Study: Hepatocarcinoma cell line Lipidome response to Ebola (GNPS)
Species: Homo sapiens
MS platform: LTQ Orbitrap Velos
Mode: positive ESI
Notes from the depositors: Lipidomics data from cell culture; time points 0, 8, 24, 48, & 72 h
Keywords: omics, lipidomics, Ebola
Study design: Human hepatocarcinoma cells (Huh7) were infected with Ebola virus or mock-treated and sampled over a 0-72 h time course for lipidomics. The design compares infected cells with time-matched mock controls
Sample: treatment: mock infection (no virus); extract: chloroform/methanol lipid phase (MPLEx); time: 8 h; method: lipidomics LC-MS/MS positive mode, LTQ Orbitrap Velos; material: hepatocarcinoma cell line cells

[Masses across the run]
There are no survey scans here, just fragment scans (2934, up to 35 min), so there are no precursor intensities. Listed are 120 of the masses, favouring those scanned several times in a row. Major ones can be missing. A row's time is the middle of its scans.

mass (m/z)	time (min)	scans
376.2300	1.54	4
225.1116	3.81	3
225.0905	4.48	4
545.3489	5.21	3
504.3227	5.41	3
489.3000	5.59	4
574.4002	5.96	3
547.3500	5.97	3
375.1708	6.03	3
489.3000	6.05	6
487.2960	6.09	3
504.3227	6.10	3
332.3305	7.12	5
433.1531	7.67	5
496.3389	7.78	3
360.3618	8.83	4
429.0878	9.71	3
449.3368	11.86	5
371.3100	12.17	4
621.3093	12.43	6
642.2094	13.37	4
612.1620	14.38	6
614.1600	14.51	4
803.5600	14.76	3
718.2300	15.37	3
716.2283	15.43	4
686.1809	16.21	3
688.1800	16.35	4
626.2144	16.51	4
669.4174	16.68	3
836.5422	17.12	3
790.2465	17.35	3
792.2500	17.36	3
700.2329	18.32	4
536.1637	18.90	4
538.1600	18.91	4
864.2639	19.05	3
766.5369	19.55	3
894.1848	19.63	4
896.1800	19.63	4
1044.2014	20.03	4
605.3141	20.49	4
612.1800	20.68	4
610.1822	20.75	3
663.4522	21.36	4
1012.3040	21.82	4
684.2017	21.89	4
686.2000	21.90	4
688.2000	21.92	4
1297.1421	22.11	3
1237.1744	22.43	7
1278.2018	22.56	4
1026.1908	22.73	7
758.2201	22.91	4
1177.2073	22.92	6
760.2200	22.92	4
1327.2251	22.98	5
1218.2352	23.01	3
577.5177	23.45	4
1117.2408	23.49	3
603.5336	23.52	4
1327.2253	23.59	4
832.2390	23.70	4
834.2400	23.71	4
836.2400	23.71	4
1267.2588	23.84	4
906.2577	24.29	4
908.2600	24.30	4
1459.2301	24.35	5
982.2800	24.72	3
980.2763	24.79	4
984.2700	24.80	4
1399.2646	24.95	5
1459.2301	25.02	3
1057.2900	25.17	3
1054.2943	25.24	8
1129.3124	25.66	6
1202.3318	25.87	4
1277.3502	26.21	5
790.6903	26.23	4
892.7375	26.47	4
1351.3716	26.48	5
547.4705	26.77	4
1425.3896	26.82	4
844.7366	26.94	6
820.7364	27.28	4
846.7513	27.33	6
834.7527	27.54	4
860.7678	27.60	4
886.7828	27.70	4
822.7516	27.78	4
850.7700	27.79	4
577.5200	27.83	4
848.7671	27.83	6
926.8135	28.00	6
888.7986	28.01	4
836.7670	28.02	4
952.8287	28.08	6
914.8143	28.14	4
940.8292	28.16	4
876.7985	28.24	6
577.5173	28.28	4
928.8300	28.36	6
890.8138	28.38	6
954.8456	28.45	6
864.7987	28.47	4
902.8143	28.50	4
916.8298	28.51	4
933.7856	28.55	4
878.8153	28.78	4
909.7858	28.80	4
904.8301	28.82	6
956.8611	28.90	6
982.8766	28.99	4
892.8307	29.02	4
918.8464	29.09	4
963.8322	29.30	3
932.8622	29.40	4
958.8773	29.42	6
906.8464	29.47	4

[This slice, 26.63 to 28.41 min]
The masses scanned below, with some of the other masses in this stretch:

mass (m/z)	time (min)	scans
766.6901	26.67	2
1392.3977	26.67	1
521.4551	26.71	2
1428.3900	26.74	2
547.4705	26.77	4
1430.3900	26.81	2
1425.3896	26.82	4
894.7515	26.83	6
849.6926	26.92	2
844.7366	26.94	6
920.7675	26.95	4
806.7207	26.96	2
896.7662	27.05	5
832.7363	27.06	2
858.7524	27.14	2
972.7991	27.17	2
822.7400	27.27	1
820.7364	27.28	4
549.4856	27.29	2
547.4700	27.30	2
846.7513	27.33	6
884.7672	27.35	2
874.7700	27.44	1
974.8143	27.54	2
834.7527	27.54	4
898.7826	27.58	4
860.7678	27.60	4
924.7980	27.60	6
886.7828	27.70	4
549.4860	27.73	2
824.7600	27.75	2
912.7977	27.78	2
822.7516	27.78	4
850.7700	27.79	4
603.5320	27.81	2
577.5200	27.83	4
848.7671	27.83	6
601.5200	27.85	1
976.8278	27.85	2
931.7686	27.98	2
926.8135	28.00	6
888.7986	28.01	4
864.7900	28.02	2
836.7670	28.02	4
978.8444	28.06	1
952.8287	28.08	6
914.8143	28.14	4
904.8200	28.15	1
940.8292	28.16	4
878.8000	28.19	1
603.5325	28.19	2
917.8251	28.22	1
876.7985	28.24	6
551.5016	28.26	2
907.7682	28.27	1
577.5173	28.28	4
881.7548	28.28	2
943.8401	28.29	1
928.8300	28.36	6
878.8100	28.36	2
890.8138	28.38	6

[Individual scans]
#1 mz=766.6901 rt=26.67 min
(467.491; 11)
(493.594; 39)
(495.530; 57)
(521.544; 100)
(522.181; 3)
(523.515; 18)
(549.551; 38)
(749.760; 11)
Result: Ion formula probably C47H92NO6+. This scan alone may not settle the call.

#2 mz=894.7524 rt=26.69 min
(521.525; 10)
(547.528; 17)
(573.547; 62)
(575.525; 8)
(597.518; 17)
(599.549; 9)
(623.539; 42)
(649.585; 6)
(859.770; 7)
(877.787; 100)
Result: Ion formula probably C57H100NO6+.

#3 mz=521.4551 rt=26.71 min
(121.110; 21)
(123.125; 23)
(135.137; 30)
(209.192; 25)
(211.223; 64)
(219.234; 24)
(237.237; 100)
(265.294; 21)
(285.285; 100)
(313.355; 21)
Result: Ion formula probably C33H61O4+. This scan alone may not settle the call. Some main peaks are unassigned, so the spectrum may be mixed.

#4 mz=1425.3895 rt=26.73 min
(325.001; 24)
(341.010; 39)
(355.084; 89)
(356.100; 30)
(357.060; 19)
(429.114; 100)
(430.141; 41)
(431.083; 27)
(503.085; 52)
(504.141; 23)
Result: Likely siloxane background ion. This scan alone may not settle the call.

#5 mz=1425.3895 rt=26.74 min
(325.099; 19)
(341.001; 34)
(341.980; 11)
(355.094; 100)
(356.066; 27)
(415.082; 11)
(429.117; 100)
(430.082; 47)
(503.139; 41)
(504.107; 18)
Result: Likely siloxane background ion. This scan alone may not settle the call.

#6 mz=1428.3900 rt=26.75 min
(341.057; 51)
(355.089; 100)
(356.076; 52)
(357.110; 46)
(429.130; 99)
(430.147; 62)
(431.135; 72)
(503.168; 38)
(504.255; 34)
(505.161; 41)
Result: Likely siloxane background ion. This scan alone may not settle the call.

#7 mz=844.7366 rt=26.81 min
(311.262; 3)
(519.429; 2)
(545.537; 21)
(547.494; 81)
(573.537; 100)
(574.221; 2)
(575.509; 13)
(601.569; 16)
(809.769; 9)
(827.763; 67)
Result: Ion formula probably C53H98NO6+. This scan alone may not settle the call.

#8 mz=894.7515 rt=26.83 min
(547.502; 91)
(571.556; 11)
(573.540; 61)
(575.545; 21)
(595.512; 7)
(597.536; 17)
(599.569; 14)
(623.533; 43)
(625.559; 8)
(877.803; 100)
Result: Ion formula probably C57H100NO6+. Some main peaks are unassigned, so the spectrum may be mixed.

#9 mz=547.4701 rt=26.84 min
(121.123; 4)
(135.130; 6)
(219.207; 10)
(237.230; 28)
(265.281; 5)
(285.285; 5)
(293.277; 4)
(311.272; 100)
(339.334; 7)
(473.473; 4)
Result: Ion formula probably C35H63O4+. This scan alone may not settle the call. Some main peaks are unassigned, so the spectrum may be mixed.

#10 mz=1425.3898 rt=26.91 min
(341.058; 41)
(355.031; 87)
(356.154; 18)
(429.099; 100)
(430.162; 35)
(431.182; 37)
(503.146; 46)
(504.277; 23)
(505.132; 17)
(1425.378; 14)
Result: Likely siloxane background ion. This scan alone may not settle the call.

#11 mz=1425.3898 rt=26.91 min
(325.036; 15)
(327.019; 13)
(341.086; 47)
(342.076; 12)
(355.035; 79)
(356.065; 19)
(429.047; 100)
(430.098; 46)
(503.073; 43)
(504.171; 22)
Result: Likely siloxane background ion. This scan alone may not settle the call.

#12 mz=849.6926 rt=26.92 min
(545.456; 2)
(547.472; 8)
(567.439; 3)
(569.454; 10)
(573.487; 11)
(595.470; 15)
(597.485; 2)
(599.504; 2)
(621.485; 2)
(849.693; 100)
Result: Ion formula probably C53H94NaO6+.

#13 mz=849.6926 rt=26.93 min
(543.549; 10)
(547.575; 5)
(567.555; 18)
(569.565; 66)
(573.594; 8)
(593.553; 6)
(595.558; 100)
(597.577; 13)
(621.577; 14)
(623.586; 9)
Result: The ion is C53H94NaO6+. This scan alone may not settle the call.

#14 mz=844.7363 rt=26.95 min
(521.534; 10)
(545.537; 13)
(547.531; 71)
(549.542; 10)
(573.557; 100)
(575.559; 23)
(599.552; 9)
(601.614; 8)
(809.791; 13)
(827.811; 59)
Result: Ion formula probably C53H98NO6+. This scan alone may not settle the call.

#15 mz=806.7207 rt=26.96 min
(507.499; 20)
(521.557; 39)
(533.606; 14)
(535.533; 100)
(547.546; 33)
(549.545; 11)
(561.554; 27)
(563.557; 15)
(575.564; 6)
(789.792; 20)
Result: Ion formula probably C50H96NO6+.

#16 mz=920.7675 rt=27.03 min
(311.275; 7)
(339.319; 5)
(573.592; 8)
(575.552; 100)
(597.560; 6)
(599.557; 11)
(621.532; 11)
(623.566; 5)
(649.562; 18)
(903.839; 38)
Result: Ion formula probably C59H102NO6+.

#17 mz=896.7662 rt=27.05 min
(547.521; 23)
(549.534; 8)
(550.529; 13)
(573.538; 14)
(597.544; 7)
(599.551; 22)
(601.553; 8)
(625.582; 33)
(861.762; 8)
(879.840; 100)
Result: Ion formula probably C57H102NO6+.

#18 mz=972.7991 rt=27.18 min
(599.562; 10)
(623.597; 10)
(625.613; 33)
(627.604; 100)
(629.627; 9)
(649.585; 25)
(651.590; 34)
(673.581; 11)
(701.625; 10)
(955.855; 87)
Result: Ion formula probably C63H106NO6+.

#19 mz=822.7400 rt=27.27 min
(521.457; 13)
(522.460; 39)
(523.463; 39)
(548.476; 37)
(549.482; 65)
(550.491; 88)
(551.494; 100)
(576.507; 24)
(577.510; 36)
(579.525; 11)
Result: Not annotated.

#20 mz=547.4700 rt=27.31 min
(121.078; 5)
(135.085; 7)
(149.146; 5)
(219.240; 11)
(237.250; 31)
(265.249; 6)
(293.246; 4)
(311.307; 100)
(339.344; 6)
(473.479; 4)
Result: The ion is C35H63O4+. This scan alone may not settle the call. Some main peaks are unassigned, so the spectrum may be mixed.

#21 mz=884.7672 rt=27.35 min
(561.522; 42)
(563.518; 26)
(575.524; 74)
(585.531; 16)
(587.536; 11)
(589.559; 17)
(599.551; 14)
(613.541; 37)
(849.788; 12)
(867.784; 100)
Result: Ion formula probably C56H102NO6+.

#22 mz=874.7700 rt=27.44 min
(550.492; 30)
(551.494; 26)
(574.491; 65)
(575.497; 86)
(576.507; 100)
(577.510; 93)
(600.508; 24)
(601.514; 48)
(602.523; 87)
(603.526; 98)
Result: No confident match or formula.

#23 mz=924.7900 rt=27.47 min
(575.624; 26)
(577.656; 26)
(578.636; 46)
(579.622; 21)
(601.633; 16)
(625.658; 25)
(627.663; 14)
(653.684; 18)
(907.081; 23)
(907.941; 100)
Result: Ion formula probably C59H104NO6+. The selected precursor is its M+2 isotope peak.

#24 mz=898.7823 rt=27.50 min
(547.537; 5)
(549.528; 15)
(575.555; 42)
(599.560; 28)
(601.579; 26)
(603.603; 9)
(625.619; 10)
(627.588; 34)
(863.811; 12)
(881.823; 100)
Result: Ion formula probably C57H104NO6+.

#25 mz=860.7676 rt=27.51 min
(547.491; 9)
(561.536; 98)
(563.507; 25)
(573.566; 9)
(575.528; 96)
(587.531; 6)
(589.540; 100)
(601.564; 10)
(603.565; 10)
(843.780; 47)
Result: Ion formula probably C54H102NO6+.

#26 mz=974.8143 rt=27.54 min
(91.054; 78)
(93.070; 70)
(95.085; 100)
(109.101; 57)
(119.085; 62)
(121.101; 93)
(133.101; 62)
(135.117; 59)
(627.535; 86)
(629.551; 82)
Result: Lipid: TG 60:9 (C63H104O6, [M+NH4]+). Sum composition; the individual chains are not resolved.

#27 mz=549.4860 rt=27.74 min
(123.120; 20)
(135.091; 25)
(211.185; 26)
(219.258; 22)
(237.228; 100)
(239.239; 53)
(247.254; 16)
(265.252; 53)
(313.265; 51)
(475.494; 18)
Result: The ion is C35H65O4+. This scan alone may not settle the call.

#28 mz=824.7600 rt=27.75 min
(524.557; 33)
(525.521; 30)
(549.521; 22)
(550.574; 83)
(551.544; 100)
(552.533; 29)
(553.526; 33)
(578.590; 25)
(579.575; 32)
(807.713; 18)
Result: Ion formula probably C51H100NO6+. The selected precursor is its M+2 isotope peak.

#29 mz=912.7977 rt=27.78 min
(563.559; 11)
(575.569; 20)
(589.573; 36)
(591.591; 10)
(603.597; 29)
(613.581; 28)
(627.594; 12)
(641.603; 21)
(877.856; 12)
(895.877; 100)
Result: Ion formula probably C58H106NO6+.

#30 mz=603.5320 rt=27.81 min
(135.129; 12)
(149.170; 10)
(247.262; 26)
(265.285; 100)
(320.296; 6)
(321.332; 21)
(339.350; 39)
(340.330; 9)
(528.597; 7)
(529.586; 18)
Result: Ion formula probably C39H71O4+. This scan alone may not settle the call.

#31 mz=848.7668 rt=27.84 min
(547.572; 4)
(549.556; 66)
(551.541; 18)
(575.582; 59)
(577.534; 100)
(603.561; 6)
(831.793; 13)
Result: The ion is C53H102NO6+. This scan alone may not settle the call.

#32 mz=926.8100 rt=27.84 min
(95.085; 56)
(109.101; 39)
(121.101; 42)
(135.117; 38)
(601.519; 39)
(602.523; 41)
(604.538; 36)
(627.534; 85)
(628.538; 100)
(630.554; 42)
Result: Level 3: TG 56:5 | C59H104O6 | [M+NH4]+.

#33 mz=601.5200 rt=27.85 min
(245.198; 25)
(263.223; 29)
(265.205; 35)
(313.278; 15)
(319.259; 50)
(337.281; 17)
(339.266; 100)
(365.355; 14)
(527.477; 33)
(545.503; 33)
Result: Ion formula probably C39H69O4+. This scan alone may not settle the call. Some main peaks are unassigned, so the spectrum may be mixed.

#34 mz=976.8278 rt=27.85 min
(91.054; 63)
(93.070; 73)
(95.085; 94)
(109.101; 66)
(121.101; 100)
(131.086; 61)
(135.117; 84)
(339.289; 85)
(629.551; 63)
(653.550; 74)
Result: Level 3: TG 60:8 | C63H106O6 | [M+NH4]+. Sum composition; the individual chains are not resolved.

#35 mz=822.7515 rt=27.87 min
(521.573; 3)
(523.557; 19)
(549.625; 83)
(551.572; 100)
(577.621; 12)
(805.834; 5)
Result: Ion formula probably C51H100NO6+. This scan alone may not settle the call.

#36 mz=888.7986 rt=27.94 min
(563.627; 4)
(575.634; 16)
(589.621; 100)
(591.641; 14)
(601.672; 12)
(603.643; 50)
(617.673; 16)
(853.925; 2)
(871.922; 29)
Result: The ion is C56H106NO6+. This scan alone may not settle the call.

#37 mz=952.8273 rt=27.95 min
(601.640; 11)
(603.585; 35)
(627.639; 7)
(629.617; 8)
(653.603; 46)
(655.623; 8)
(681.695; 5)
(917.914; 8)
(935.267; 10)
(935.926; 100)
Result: Ion formula probably C61H110NO6+. This scan alone may not settle the call. Some main peaks are unassigned, so the spectrum may be mixed.

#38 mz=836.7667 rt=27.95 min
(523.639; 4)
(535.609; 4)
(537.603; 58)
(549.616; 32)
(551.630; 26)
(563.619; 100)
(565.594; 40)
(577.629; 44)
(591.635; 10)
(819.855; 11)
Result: Ion formula probably C52H102NO6+. This scan alone may not settle the call.

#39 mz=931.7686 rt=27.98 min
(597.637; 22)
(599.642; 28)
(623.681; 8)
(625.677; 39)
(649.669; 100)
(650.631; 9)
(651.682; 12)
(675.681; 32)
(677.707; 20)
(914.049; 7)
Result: Elutes with scan 32, and together they fit one molecule, C59H104O6, as [M+NH4]+ there and [M+Na]+ here. That would make the ion C59H104NaO6+.

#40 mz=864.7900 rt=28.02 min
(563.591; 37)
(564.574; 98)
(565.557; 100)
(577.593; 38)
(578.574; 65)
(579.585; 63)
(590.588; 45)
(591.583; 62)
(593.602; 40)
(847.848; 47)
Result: Ion formula probably C54H104NO6+. The selected precursor is its M+2 isotope peak.

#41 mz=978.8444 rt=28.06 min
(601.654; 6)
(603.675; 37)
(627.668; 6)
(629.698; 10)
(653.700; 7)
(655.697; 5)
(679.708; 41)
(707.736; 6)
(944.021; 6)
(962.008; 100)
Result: Ion formula probably C63H112NO6+. This scan alone may not settle the call. Some main peaks are unassigned, so the spectrum may be mixed.

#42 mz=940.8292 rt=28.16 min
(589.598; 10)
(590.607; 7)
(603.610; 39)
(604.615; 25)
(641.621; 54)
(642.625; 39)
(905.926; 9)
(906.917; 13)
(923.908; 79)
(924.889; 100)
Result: Ion formula probably C60H110NO6+. Some main peaks are unassigned, so the spectrum may be mixed.

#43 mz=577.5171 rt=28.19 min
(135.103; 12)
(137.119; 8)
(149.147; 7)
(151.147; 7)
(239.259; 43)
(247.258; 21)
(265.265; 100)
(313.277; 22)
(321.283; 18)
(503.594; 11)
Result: The ion is C37H69O4+. This scan alone may not settle the call. Some main peaks are unassigned, so the spectrum may be mixed.

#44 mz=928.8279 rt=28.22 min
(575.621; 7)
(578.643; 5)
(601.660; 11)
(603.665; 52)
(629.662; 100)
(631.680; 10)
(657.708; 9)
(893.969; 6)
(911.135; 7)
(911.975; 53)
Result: Ion formula probably C59H110NO6+. This scan alone may not settle the call.

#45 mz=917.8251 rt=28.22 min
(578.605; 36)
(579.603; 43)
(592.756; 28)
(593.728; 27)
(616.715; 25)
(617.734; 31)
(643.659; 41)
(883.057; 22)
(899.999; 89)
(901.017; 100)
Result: The ion is C57H109N2O6+. This ion alone may not settle the call.

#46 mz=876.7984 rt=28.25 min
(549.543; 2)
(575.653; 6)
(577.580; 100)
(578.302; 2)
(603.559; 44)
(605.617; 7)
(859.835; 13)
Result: Ion formula probably C55H106NO6+.

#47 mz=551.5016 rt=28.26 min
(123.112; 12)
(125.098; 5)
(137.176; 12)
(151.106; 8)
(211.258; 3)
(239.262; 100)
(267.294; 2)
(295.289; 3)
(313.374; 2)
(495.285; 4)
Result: The ion is C35H67O4+. This scan alone may not settle the call.

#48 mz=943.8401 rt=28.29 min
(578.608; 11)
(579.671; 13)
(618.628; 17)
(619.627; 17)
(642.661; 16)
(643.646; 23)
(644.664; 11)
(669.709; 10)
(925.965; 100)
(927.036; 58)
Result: Ion formula probably C59H111N2O6+. This ion alone may not settle the call. Some main peaks are unassigned, so the spectrum may be mixed.

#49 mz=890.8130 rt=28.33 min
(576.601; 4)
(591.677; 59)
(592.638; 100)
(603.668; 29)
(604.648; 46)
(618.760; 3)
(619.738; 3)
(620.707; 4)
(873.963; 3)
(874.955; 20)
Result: Ion formula probably C56H108NO6+.

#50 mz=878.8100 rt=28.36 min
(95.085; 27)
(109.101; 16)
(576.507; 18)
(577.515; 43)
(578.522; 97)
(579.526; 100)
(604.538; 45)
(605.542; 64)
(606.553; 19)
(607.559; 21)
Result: Ion formula probably C55H106NO6+. The selected precursor is its M+2 isotope peak.

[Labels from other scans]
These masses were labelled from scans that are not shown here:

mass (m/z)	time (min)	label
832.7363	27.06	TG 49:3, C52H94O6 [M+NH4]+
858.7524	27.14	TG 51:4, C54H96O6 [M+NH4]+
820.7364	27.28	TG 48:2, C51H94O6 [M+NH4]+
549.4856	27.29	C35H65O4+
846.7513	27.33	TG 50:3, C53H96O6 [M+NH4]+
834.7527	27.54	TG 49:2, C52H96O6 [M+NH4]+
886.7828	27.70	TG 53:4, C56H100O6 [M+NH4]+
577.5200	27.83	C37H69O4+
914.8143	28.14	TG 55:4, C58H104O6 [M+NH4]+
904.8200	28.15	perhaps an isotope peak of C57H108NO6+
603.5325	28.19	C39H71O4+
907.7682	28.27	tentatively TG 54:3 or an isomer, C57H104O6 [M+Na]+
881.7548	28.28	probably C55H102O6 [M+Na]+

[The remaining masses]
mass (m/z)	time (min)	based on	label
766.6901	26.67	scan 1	tentatively C47H92NO6+
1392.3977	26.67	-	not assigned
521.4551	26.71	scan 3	tentatively C33H61O4+ (the spectrum may be mixed)
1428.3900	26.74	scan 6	probably a siloxane background ion
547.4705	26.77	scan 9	tentatively C35H63O4+ (the spectrum may be mixed)
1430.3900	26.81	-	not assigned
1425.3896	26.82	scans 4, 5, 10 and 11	probably a siloxane background ion
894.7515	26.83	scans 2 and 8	tentatively C57H100NO6+
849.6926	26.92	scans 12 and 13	tentatively C53H94NaO6+
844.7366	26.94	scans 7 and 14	tentatively C53H98NO6+
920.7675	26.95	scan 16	tentatively C59H102NO6+
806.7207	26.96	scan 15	tentatively C50H96NO6+
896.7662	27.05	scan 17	tentatively C57H102NO6+
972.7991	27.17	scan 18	tentatively C63H106NO6+
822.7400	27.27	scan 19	not assigned
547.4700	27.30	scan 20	probably C35H63O4+ (the spectrum may be mixed)
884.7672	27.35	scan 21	tentatively C56H102NO6+
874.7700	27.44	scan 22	not assigned
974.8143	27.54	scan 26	TG 60:9, C63H104O6 [M+NH4]+
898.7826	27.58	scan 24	tentatively C57H104NO6+
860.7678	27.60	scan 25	tentatively C54H102NO6+
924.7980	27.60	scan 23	perhaps an isotope peak of C59H104NO6+
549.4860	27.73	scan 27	probably C35H65O4+
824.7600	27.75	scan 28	perhaps an isotope peak of C51H100NO6+
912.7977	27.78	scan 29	tentatively C58H106NO6+
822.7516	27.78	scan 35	tentatively C51H100NO6+
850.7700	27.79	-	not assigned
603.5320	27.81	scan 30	tentatively C39H71O4+
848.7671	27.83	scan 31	probably C53H102NO6+
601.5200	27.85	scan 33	tentatively C39H69O4+ (the spectrum may be mixed)
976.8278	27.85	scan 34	TG 60:8, C63H106O6 [M+NH4]+
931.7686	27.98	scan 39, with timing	probably [M+Na]+ of the molecule that gives 926.8135 (TG 56:5)
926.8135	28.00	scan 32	TG 56:5, C59H104O6 [M+NH4]+
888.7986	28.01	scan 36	probably C56H106NO6+
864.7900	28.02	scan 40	perhaps an isotope peak of C54H104NO6+
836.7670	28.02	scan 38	tentatively C52H102NO6+
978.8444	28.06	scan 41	tentatively C63H112NO6+ (the spectrum may be mixed)
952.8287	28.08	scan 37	tentatively C61H110NO6+ (the spectrum may be mixed)
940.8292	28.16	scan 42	tentatively C60H110NO6+ (the spectrum may be mixed)
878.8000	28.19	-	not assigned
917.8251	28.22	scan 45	probably C57H109N2O6+
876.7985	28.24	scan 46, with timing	probably [M+NH4]+ of the molecule that gives 881.7548 (C55H102O6)
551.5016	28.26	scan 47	probably C35H67O4+
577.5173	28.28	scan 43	probably C37H69O4+ (the spectrum may be mixed)
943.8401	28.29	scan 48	tentatively C59H111N2O6+ (the spectrum may be mixed)
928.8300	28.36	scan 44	tentatively C59H110NO6+
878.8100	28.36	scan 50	perhaps an isotope peak of C55H106NO6+
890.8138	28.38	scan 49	tentatively C56H108NO6+

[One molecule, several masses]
- At 28.00 min, 2 masses probably come from one molecule, TG 56:5 (C59H104O6): 926.8135 [M+NH4]+ and 931.7686 [M+Na]+.
- At 28.28 min, 2 masses probably come from one molecule, C55H102O6: 881.7548 [M+Na]+ and 876.7985 [M+NH4]+.